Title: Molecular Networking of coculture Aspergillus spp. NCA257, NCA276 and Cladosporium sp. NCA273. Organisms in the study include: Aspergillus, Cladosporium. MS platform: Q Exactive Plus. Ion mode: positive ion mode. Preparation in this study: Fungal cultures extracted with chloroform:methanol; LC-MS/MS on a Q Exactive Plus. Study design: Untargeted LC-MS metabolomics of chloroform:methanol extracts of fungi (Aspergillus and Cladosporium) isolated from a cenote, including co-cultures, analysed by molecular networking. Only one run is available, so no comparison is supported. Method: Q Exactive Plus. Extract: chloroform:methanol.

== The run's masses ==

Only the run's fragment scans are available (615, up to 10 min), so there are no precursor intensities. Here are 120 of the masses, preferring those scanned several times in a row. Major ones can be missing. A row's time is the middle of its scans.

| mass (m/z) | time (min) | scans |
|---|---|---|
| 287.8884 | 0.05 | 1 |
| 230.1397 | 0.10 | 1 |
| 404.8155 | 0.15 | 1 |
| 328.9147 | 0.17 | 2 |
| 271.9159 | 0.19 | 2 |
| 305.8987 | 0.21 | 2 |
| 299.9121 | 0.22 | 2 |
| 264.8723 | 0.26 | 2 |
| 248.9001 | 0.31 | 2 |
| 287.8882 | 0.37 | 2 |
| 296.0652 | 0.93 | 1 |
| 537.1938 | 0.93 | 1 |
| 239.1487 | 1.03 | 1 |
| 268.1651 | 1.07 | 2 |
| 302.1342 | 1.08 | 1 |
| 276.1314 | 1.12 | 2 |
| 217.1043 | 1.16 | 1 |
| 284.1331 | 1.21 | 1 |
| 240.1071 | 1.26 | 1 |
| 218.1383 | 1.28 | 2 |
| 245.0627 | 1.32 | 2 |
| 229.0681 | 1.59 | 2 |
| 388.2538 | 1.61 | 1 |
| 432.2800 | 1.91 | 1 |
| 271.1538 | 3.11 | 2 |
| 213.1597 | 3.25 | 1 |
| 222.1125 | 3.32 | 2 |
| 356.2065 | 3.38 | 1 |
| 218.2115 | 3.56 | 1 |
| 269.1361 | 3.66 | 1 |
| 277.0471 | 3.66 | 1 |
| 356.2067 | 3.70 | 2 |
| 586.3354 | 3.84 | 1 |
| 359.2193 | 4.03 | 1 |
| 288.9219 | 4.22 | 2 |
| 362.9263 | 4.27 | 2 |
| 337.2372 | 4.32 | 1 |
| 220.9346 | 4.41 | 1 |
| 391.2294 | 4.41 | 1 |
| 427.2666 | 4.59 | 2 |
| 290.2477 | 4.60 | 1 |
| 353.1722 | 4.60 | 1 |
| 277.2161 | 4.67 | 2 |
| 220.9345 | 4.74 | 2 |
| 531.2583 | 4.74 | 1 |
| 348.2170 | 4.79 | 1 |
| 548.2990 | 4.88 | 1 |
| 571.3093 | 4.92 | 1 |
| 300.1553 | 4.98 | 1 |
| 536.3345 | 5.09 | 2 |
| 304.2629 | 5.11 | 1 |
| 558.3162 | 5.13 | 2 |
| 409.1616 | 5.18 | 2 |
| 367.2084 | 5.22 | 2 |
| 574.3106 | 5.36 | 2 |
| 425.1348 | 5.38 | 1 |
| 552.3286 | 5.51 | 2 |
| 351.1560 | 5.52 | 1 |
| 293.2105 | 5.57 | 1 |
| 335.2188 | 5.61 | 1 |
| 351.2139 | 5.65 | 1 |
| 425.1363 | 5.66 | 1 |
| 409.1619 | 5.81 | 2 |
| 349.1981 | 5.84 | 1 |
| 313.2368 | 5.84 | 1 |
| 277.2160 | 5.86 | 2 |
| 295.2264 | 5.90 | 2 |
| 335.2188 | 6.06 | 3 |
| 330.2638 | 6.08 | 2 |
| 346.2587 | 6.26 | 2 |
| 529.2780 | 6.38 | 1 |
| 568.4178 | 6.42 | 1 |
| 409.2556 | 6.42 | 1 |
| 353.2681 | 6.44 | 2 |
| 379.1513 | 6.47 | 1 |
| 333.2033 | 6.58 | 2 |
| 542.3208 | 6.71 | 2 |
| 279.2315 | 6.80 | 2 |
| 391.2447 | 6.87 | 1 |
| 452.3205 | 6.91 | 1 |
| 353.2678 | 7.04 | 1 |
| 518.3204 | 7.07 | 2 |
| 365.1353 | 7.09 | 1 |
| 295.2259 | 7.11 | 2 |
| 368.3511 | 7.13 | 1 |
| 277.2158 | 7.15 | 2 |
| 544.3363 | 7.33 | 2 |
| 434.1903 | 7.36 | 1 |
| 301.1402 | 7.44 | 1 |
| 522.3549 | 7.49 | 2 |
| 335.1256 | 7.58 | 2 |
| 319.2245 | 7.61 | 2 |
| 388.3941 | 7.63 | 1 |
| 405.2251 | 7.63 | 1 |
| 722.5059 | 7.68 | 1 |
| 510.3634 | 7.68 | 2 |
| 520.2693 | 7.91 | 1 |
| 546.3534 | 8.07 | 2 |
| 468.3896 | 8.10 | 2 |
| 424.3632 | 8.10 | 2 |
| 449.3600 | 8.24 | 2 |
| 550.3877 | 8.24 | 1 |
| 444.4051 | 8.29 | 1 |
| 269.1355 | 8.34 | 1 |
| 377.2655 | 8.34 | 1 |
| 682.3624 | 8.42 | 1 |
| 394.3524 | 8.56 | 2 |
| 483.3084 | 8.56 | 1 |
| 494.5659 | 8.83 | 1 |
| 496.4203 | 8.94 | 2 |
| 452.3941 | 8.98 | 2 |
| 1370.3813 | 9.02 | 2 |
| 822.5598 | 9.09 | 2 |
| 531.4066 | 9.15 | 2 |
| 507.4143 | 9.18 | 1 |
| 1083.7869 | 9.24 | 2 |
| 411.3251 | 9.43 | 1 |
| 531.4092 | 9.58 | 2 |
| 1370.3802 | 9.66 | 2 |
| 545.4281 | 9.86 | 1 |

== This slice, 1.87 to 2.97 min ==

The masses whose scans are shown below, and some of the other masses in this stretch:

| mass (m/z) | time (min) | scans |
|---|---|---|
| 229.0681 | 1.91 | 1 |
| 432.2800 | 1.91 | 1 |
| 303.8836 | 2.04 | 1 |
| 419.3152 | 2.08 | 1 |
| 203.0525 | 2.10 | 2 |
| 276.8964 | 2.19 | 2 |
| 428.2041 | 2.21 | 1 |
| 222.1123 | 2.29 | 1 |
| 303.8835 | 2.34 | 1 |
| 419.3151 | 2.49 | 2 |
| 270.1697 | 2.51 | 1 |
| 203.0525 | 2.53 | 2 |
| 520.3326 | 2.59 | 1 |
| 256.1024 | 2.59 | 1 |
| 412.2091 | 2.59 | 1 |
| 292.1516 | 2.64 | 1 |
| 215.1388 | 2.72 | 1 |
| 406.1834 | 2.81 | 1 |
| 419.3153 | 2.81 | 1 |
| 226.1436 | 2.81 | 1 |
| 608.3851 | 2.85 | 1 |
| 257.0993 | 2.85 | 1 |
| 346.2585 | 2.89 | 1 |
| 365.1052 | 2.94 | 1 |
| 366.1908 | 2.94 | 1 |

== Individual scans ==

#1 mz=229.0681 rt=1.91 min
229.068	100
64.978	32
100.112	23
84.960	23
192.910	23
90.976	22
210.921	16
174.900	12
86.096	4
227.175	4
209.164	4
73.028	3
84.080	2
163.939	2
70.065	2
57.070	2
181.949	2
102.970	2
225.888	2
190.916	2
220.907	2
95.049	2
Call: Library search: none. No formula scored well. Small ions: 73.028 C3H5O2+, 70.065 C4H8N+, 57.070 C4H9+.

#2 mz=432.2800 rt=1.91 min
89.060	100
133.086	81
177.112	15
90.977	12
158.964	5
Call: [M+NH4]+ of C18H38O10, probably Nonaethylene glycol, OCCOCCOCCOCCOCCOCCOCCOCCOCCO. (p = 0.85).
Peak assignments: 89.060 = C4H9O2+; 133.086 = C6H13O3+; 177.112 = C8H17O4+
Structure candidates for C18H38O10 [M+NH4]+, most likely first: Nonaethylene glycol, OCCOCCOCCOCCOCCOCCOCCOCCOCCO (0.85); none of these (0.15)

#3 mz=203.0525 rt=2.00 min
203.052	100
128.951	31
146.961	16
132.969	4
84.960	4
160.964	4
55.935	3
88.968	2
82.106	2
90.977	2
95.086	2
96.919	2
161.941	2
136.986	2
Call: Reads as iron adduct ion (FeC11H15+). (p = 0.77)

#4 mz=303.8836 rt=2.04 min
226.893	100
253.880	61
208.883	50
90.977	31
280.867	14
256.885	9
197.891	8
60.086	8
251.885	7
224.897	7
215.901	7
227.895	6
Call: Reads as inorganic or metal-containing ion. (p = 0.80)

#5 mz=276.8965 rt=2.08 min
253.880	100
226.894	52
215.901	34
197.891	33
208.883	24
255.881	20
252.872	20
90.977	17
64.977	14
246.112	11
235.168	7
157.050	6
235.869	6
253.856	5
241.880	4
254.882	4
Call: Reads as inorganic or metal-containing ion. (p = 0.80)

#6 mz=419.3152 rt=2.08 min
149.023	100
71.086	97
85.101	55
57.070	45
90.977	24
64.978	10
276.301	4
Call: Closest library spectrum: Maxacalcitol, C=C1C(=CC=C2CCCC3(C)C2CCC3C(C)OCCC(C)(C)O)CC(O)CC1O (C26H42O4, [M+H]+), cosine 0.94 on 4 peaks; too weak to name it. Candidate ion formulas, none certain: C26H43O4+, score 0.86. If right, neutral C26H42O4, [M+H]+. Assuming C26H43O4+: fragments: 149.023 C8H5O3+, 85.101 C6H13+, 71.086 C5H11+, 57.070 C4H9+.

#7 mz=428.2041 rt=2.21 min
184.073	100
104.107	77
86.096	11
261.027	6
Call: Probably LPC 9:1;O2, C17H34NO9P, as [M+H]+. (p = 0.76).
Peak assignments: 86.096 = C5H12N+; 104.107 = C5H14NO+; 184.073 = C5H15NO4P+

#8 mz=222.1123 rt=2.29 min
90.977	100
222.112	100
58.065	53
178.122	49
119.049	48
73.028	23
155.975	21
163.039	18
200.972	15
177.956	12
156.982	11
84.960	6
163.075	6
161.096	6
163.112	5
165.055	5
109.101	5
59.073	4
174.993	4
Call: Tentative composition C12H16NO3+. (p = 0.61).
Peak assignments: 58.065 = C3H8N+; 73.028 = C3H5O2+; 109.101 = C8H13+; 119.049 = C8H7O+; 161.096 = C11H13O+; 163.039 = C9H7O3+; 163.075 = C10H11O2+; 163.112 = C11H15O+; 165.055 = C9H9O3+; 178.122 = C11H16NO+; 222.112 = C12H16NO3+ precursor

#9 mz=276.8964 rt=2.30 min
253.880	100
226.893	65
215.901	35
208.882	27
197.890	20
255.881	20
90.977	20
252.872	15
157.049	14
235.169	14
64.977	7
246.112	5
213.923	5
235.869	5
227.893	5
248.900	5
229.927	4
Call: Reads as inorganic or metal-containing ion. (p = 0.80)

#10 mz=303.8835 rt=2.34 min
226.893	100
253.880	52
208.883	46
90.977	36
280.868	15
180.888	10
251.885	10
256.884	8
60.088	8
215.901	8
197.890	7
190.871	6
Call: Reads as inorganic or metal-containing ion. (p = 0.80)

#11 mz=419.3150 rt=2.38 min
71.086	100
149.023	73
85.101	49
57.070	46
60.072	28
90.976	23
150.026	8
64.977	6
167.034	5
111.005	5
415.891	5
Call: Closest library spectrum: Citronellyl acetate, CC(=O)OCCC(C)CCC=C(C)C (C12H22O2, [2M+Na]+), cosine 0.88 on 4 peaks; too weak to name it. Candidate ion formulas, none certain: C26H43O4+, score 0.79. If right, neutral C26H42O4, [M+H]+. Assuming C26H43O4+: peaks explained: 167.034 C8H7O4+, 149.023 C8H5O3+, 85.101 C6H13+, 71.086 C5H11+, 57.070 C4H9+.

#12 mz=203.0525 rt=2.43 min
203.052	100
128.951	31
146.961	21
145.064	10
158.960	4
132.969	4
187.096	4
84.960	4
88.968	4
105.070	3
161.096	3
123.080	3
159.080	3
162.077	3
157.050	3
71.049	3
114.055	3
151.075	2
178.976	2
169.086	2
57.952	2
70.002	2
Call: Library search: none. No formula scored well. Small ions: 105.070 C8H9+, 71.049 C4H7O+.

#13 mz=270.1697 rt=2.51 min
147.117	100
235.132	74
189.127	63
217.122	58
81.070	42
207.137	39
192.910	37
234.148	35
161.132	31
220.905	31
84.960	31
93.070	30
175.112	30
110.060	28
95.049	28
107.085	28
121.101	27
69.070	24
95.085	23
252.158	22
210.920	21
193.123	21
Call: Composition C14H24NO4+; not identified further. (p = 1.00).
Peak assignments: 69.070 = C5H9+; 81.070 = C6H9+; 93.070 = C7H9+; 95.049 = C6H7O+; 95.085 = C7H11+; 107.085 = C8H11+; 121.101 = C9H13+; 147.117 = C11H15+; 161.132 = C12H17+; 175.112 = C12H15O+; 189.127 = C13H17O+; 193.123 = C12H17O2+; 207.137 = C13H19O2+; 217.122 = C14H17O2+; 234.148 = C14H20NO2+; 235.132 = C14H19O3+; 252.158 = C14H22NO3+

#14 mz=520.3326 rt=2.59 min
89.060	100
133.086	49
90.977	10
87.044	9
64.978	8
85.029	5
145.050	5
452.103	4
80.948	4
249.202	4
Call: undecaethylene glycol, OCCOCCOCCOCCOCCOCCOCCOCCOCCOCCOCCO; C22H46O12, [M+NH4]+. No standard was run. (p = 0.92).
Peak assignments: 85.029 = C4H5O2+; 87.044 = C4H7O2+; 89.060 = C4H9O2+; 133.086 = C6H13O3+; 145.050 = C6H9O4+
Structure candidates for C22H46O12 [M+NH4]+, most likely first: undecaethylene glycol, OCCOCCOCCOCCOCCOCCOCCOCCOCCOCCOCCO (0.92); none of these (0.08)

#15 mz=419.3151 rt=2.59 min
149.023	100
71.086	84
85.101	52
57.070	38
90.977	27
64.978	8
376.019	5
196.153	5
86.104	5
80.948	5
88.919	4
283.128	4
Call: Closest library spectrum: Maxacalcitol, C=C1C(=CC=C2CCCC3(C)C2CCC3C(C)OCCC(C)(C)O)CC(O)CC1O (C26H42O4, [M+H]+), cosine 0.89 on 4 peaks; too weak to name it. Candidate ion formulas, none certain: C26H43O4+, score 0.71. If right, neutral C26H42O4, [M+H]+. Assuming C26H43O4+: assigned ions: 149.023 C8H5O3+, 85.101 C6H13+, 71.086 C5H11+, 57.070 C4H9+.

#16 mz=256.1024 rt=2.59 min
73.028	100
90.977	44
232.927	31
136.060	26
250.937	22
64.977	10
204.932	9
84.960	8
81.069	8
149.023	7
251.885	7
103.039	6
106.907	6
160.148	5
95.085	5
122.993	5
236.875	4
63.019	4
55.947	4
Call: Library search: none. No formula scored well. Small ions: 103.039 C4H7O3+, 73.028 C3H5O2+.

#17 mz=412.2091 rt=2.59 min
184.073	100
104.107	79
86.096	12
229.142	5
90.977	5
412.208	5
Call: A weak lead: LPC 9:1;O, C17H34NO8P, [M+H]+. (p = 0.74).
Peak assignments: 86.096 = C5H12N+; 104.107 = C5H14NO+; 184.073 = C5H15NO4P+; 412.208 = C17H35NO8P+ precursor

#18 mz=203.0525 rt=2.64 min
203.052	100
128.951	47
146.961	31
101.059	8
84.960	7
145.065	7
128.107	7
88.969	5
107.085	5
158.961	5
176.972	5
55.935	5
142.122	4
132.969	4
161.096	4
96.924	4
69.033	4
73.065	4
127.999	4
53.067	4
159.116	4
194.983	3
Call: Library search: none. No formula scored well. Small ions: 73.065 C4H9O+.

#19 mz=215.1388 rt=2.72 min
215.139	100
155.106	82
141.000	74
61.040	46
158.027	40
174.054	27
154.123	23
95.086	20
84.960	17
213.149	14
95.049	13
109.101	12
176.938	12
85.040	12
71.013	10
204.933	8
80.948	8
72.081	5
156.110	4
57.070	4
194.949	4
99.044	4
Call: Tentative composition C10H19N2O3+. (p = 0.84).
Peak assignments: 57.070 = C4H9+; 71.013 = C3H3O2+; 72.081 = C4H10N+; 85.040 = C3H5N2O+; 95.049 = C6H7O+; 95.086 = C7H11+; 99.044 = C5H7O2+; 109.101 = C8H13+; 154.123 = C9H16NO+; 155.106 = C9H15O2+; 215.139 = C10H19N2O3+ precursor
Structure candidates for C10H18N2O3 [M+H]+, most likely first: Dethiobiotin, CC1NC(=O)NC1CCCCCC(=O)O (0.22); none of these (0.78)

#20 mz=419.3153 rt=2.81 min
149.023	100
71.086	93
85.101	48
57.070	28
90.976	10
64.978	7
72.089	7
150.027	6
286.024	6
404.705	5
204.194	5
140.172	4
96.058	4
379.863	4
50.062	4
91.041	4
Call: Tentative composition C26H43O4+. This spectrum alone may not be enough to confirm it. (p = 0.76).
Peak assignments: 57.070 = C4H9+; 71.086 = C5H11+; 85.101 = C6H13+; 149.023 = C8H5O3+

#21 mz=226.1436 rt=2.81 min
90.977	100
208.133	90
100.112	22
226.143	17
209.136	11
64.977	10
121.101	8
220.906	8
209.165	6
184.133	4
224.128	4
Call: Tentative composition C12H20NO3+.

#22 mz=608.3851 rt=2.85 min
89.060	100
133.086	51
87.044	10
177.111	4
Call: HO-PEG13-OH, OCCOCCOCCOCCOCCOCCOCCOCCOCCOCCOCCOCCOCCO; C26H54O14, [M+NH4]+. No standard was run. (p = 0.97).
Peak assignments: 87.044 = C4H7O2+; 89.060 = C4H9O2+; 133.086 = C6H13O3+; 177.111 = C8H17O4+
Structure candidates for C26H54O14 [M+NH4]+, most likely first: HO-PEG13-OH, OCCOCCOCCOCCOCCOCCOCCOCCOCCOCCOCCOCCOCCO (0.97); none of these (0.03)

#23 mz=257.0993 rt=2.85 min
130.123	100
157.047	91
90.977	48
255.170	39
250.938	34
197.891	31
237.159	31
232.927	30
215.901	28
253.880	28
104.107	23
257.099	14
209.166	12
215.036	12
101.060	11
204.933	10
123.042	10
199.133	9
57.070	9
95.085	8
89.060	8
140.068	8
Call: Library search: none. No formula scored well. Small ions: 104.107 C5H14NO+, 101.060 C5H9O2+, 95.085 C7H11+, 89.060 C4H9O2+, 57.070 C4H9+.

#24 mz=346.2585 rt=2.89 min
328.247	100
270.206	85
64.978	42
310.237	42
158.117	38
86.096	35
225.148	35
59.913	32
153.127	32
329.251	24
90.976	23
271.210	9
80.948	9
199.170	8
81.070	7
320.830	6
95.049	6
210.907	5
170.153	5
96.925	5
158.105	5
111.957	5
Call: C18H36NO5+; most likely C18H35NO5 as [M+H]+. No structure assigned. (p = 0.85).
Peak assignments: 81.070 = C6H9+; 86.096 = C5H12N+; 95.049 = C6H7O+; 153.127 = C10H17O+; 158.117 = C8H16NO2+; 170.153 = C10H20NO+; 199.170 = C12H23O2+; 270.206 = C15H28NO3+; 310.237 = C18H32NO3+; 328.247 = C18H34NO4+
Structure candidates for C18H35NO5 [M+H]+, most likely first: CC1CCCC(C)(O)CCCN(C)C(C)C(O)C(C)(O)COC1=O (0.05); CC1CNC(C)C(O)C(C)(O)COC(=O)C(C)CCCC(C)(O)C1 (0.03); CCC1OC(=O)C(C)CCCC(C)(O)CCCNC(C)C(O)C1O (0.03); none of these (0.89)

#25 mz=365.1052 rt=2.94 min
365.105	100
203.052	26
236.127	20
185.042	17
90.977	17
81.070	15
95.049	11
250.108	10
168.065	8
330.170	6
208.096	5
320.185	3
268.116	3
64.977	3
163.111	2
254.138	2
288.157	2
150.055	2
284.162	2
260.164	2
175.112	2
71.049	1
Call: Tentative composition C12H22NaO11+. (p = 0.84).
Peak assignments: 71.049 = C4H7O+; 81.070 = C6H9+; 95.049 = C6H7O+; 185.042 = C6H10NaO5+; 203.052 = C6H12NaO6+; 365.105 = C12H22NaO11+ precursor

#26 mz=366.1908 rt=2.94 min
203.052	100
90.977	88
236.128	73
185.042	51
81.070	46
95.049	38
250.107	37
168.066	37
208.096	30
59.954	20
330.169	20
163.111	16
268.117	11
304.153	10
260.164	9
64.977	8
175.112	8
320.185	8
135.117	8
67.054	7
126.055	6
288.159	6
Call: Tentative composition C19H28NO6+. (p = 0.55).
Peak assignments: 67.054 = C5H7+; 81.070 = C6H9+; 95.049 = C6H7O+; 126.055 = C6H8NO2+; 135.117 = C10H15+; 163.111 = C11H15O+; 168.066 = C8H10NO3+; 175.112 = C12H15O+; 208.096 = C11H14NO3+; 236.128 = C13H18NO3+; 250.107 = C13H16NO4+; 260.164 = C16H22NO2+; 268.117 = C13H18NO5+; 288.159 = C17H22NO3+; 304.153 = C17H22NO4+; 320.185 = C18H26NO4+; 330.169 = C19H24NO4+
Structure candidates for C19H27NO6 [M+H]+, most likely first: CC(=O)NC1C(Oc2cc(C)ccc2C)OC2COC(C)(C)OC2C1O (0.10); none of these (0.90)

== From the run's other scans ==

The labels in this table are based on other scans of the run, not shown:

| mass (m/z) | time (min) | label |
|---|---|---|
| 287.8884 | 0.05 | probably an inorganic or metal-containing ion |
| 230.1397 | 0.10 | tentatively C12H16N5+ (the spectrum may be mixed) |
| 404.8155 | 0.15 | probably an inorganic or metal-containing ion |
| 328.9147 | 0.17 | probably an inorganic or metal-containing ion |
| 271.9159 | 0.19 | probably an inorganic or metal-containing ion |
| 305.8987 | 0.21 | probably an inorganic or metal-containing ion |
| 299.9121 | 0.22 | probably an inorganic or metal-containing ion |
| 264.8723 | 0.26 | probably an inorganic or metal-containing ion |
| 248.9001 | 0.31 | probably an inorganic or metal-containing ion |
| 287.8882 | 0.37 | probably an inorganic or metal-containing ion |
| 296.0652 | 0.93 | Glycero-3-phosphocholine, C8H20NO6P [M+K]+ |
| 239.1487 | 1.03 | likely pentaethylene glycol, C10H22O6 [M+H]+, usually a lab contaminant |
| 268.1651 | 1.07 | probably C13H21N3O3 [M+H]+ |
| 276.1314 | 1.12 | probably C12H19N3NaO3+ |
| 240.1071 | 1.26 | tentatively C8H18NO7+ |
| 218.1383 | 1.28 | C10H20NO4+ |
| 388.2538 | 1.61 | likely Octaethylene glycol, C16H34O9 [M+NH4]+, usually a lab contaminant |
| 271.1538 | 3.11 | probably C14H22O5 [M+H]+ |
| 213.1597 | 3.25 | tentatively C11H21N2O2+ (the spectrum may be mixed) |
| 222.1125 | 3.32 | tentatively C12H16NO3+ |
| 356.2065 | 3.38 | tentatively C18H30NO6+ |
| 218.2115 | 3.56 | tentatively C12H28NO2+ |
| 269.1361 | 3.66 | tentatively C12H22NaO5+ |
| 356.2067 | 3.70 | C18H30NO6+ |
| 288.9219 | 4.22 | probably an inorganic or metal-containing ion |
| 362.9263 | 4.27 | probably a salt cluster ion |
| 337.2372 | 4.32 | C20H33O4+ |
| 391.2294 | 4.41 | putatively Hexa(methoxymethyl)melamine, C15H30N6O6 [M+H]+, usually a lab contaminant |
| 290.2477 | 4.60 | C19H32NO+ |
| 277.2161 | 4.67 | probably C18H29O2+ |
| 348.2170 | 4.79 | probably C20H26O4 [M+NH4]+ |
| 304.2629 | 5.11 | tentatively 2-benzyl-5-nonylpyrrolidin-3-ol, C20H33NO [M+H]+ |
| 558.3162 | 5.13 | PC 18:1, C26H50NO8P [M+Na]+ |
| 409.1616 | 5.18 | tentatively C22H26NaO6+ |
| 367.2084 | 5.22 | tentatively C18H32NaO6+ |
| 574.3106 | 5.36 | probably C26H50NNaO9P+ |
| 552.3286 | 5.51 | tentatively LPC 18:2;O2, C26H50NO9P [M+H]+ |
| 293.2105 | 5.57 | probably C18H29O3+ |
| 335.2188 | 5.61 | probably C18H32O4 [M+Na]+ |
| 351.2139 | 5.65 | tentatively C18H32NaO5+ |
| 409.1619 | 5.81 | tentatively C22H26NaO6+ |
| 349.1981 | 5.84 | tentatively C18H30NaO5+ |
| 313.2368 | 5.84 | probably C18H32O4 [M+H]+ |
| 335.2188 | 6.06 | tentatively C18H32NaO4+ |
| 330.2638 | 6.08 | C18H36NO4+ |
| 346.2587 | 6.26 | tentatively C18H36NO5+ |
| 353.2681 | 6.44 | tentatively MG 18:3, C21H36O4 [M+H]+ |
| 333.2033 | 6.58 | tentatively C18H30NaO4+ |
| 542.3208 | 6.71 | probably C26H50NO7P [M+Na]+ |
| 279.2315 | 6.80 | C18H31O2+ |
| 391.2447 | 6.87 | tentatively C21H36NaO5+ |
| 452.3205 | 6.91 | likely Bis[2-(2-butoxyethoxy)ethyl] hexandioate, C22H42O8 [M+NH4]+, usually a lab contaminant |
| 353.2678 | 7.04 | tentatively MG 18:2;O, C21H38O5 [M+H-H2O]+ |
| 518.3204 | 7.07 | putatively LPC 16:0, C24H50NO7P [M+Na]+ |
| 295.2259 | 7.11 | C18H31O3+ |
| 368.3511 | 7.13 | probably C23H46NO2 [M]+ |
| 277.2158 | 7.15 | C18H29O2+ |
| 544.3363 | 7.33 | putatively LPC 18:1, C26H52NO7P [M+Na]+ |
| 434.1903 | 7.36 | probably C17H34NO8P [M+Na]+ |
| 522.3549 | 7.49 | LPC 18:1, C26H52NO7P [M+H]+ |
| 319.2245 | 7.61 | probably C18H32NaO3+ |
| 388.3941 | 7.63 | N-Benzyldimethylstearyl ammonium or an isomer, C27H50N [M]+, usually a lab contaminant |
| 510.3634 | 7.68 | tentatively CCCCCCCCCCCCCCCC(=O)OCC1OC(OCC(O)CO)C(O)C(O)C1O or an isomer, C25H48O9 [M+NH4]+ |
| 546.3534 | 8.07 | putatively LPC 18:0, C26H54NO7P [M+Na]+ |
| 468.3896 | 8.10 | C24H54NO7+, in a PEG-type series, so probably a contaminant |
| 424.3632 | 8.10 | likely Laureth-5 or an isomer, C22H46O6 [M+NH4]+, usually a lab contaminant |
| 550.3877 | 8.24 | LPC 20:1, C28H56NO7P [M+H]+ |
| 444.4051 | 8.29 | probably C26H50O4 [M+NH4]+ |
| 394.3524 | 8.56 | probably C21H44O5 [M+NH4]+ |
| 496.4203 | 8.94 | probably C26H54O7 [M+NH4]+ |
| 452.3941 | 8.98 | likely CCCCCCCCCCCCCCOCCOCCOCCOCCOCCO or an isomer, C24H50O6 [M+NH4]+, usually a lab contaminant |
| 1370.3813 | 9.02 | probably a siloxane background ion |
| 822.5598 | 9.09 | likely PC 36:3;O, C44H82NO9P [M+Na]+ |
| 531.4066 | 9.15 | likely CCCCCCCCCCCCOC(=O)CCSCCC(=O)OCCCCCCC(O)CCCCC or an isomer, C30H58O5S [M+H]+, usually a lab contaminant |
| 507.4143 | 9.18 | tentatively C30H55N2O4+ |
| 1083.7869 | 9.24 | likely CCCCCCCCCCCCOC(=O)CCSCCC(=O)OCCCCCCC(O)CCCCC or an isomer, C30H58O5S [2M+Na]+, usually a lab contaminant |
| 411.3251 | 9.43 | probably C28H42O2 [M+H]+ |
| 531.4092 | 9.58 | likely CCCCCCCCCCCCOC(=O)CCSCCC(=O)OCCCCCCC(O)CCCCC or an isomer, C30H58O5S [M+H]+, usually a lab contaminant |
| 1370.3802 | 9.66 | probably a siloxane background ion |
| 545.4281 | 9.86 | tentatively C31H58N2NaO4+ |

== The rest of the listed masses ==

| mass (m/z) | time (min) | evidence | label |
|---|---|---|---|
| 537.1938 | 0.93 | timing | probably [2M+Na]+ of the molecule that gives 296.0652 (Glycero-3-phosphocholine) |
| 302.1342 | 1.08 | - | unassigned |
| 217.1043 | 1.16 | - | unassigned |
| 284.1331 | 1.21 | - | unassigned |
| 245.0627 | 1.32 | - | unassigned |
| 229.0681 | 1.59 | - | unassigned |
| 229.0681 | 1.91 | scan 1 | unassigned |
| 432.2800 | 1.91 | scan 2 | likely Nonaethylene glycol, C18H38O10 [M+NH4]+, usually a lab contaminant |
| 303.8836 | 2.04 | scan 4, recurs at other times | probably an inorganic or metal-containing ion (perhaps background, or a peak's tail) |
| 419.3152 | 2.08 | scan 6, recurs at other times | unassigned (perhaps background, or a peak's tail) |
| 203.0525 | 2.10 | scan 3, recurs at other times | probably an iron adduct ion (perhaps background, or a peak's tail) |
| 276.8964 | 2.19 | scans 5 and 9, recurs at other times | probably an inorganic or metal-containing ion (perhaps background, or a peak's tail) |
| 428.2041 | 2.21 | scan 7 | likely LPC 9:1;O2, C17H34NO9P [M+H]+ |
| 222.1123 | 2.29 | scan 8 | tentatively C12H16NO3+ |
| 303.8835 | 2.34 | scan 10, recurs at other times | probably an inorganic or metal-containing ion (perhaps background, or a peak's tail) |
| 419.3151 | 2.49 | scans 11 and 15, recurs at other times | unassigned (perhaps background, or a peak's tail) |
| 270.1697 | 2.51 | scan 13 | C14H24NO4+ |
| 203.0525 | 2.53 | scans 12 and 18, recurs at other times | unassigned (perhaps background, or a peak's tail) |
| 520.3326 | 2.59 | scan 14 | undecaethylene glycol, C22H46O12 [M+NH4]+, usually a lab contaminant |
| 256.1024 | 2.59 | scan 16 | unassigned |
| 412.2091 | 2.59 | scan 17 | tentatively LPC 9:1;O, C17H34NO8P [M+H]+ |
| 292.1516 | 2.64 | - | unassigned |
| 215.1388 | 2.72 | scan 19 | tentatively C10H19N2O3+ |
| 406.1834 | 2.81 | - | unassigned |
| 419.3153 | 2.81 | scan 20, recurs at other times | tentatively C26H43O4+ (perhaps background, or a peak's tail) |
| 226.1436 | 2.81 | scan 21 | tentatively C12H20NO3+ |
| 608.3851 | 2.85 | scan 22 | HO-PEG13-OH, C26H54O14 [M+NH4]+, usually a lab contaminant |
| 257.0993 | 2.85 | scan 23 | unassigned |
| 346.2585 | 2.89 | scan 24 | probably C18H35NO5 [M+H]+ |
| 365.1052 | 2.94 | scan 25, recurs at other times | tentatively C12H22NaO11+ (perhaps background, or a peak's tail) |
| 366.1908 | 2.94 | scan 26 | tentatively C19H28NO6+ |
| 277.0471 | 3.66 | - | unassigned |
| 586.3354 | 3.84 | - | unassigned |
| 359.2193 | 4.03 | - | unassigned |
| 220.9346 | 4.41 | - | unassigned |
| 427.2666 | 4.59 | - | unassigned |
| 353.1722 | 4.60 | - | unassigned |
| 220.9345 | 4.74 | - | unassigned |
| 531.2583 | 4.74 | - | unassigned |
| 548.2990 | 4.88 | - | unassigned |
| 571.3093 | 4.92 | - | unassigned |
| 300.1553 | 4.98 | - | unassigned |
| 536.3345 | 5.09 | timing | probably [M+H]+ of the molecule that gives 558.3162 (PC 18:1) |
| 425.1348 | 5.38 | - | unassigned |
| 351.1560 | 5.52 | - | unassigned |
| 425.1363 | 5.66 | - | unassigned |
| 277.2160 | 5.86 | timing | probably [M+H-2H2O]+ of the molecule that gives 313.2368 (C18H32O4) |
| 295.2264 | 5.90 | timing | probably [M+H-H2O]+ of the molecule that gives 313.2368 (C18H32O4) |
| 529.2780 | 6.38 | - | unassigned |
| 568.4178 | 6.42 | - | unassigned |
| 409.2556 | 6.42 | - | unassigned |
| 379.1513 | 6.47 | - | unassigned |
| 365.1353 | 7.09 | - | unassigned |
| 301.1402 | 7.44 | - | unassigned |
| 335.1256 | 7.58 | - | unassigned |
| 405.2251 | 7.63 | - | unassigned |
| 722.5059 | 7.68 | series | likely an ethoxylated polymer, one of a series 44.026 Da apart in neutral mass |
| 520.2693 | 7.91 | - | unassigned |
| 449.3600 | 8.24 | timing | probably [M+Na]+ of the molecule that gives 444.4051 (C26H50O4) |
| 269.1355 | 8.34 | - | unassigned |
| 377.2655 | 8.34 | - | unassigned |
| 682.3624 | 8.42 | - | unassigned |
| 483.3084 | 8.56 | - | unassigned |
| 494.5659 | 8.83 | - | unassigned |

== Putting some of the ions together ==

- At 0.93 min, 2 masses probably come from one molecule, Glycero-3-phosphocholine (C8H20NO6P): 296.0652 [M+K]+ and 537.1938 [2M+Na]+.
- At 5.13 min, 2 masses probably come from one molecule, PC 18:1 (C26H50NO8P): 558.3162 [M+Na]+ and 536.3345 [M+H]+.
- At 5.84 min, 3 masses probably come from one molecule, C18H32O4: 313.2368 [M+H]+, 295.2264 [M+H-H2O]+ and 277.2160 [M+H-2H2O]+.
- At 8.29 min, 2 masses probably come from one molecule, C26H50O4: 444.4051 [M+NH4]+ and 449.3600 [M+Na]+.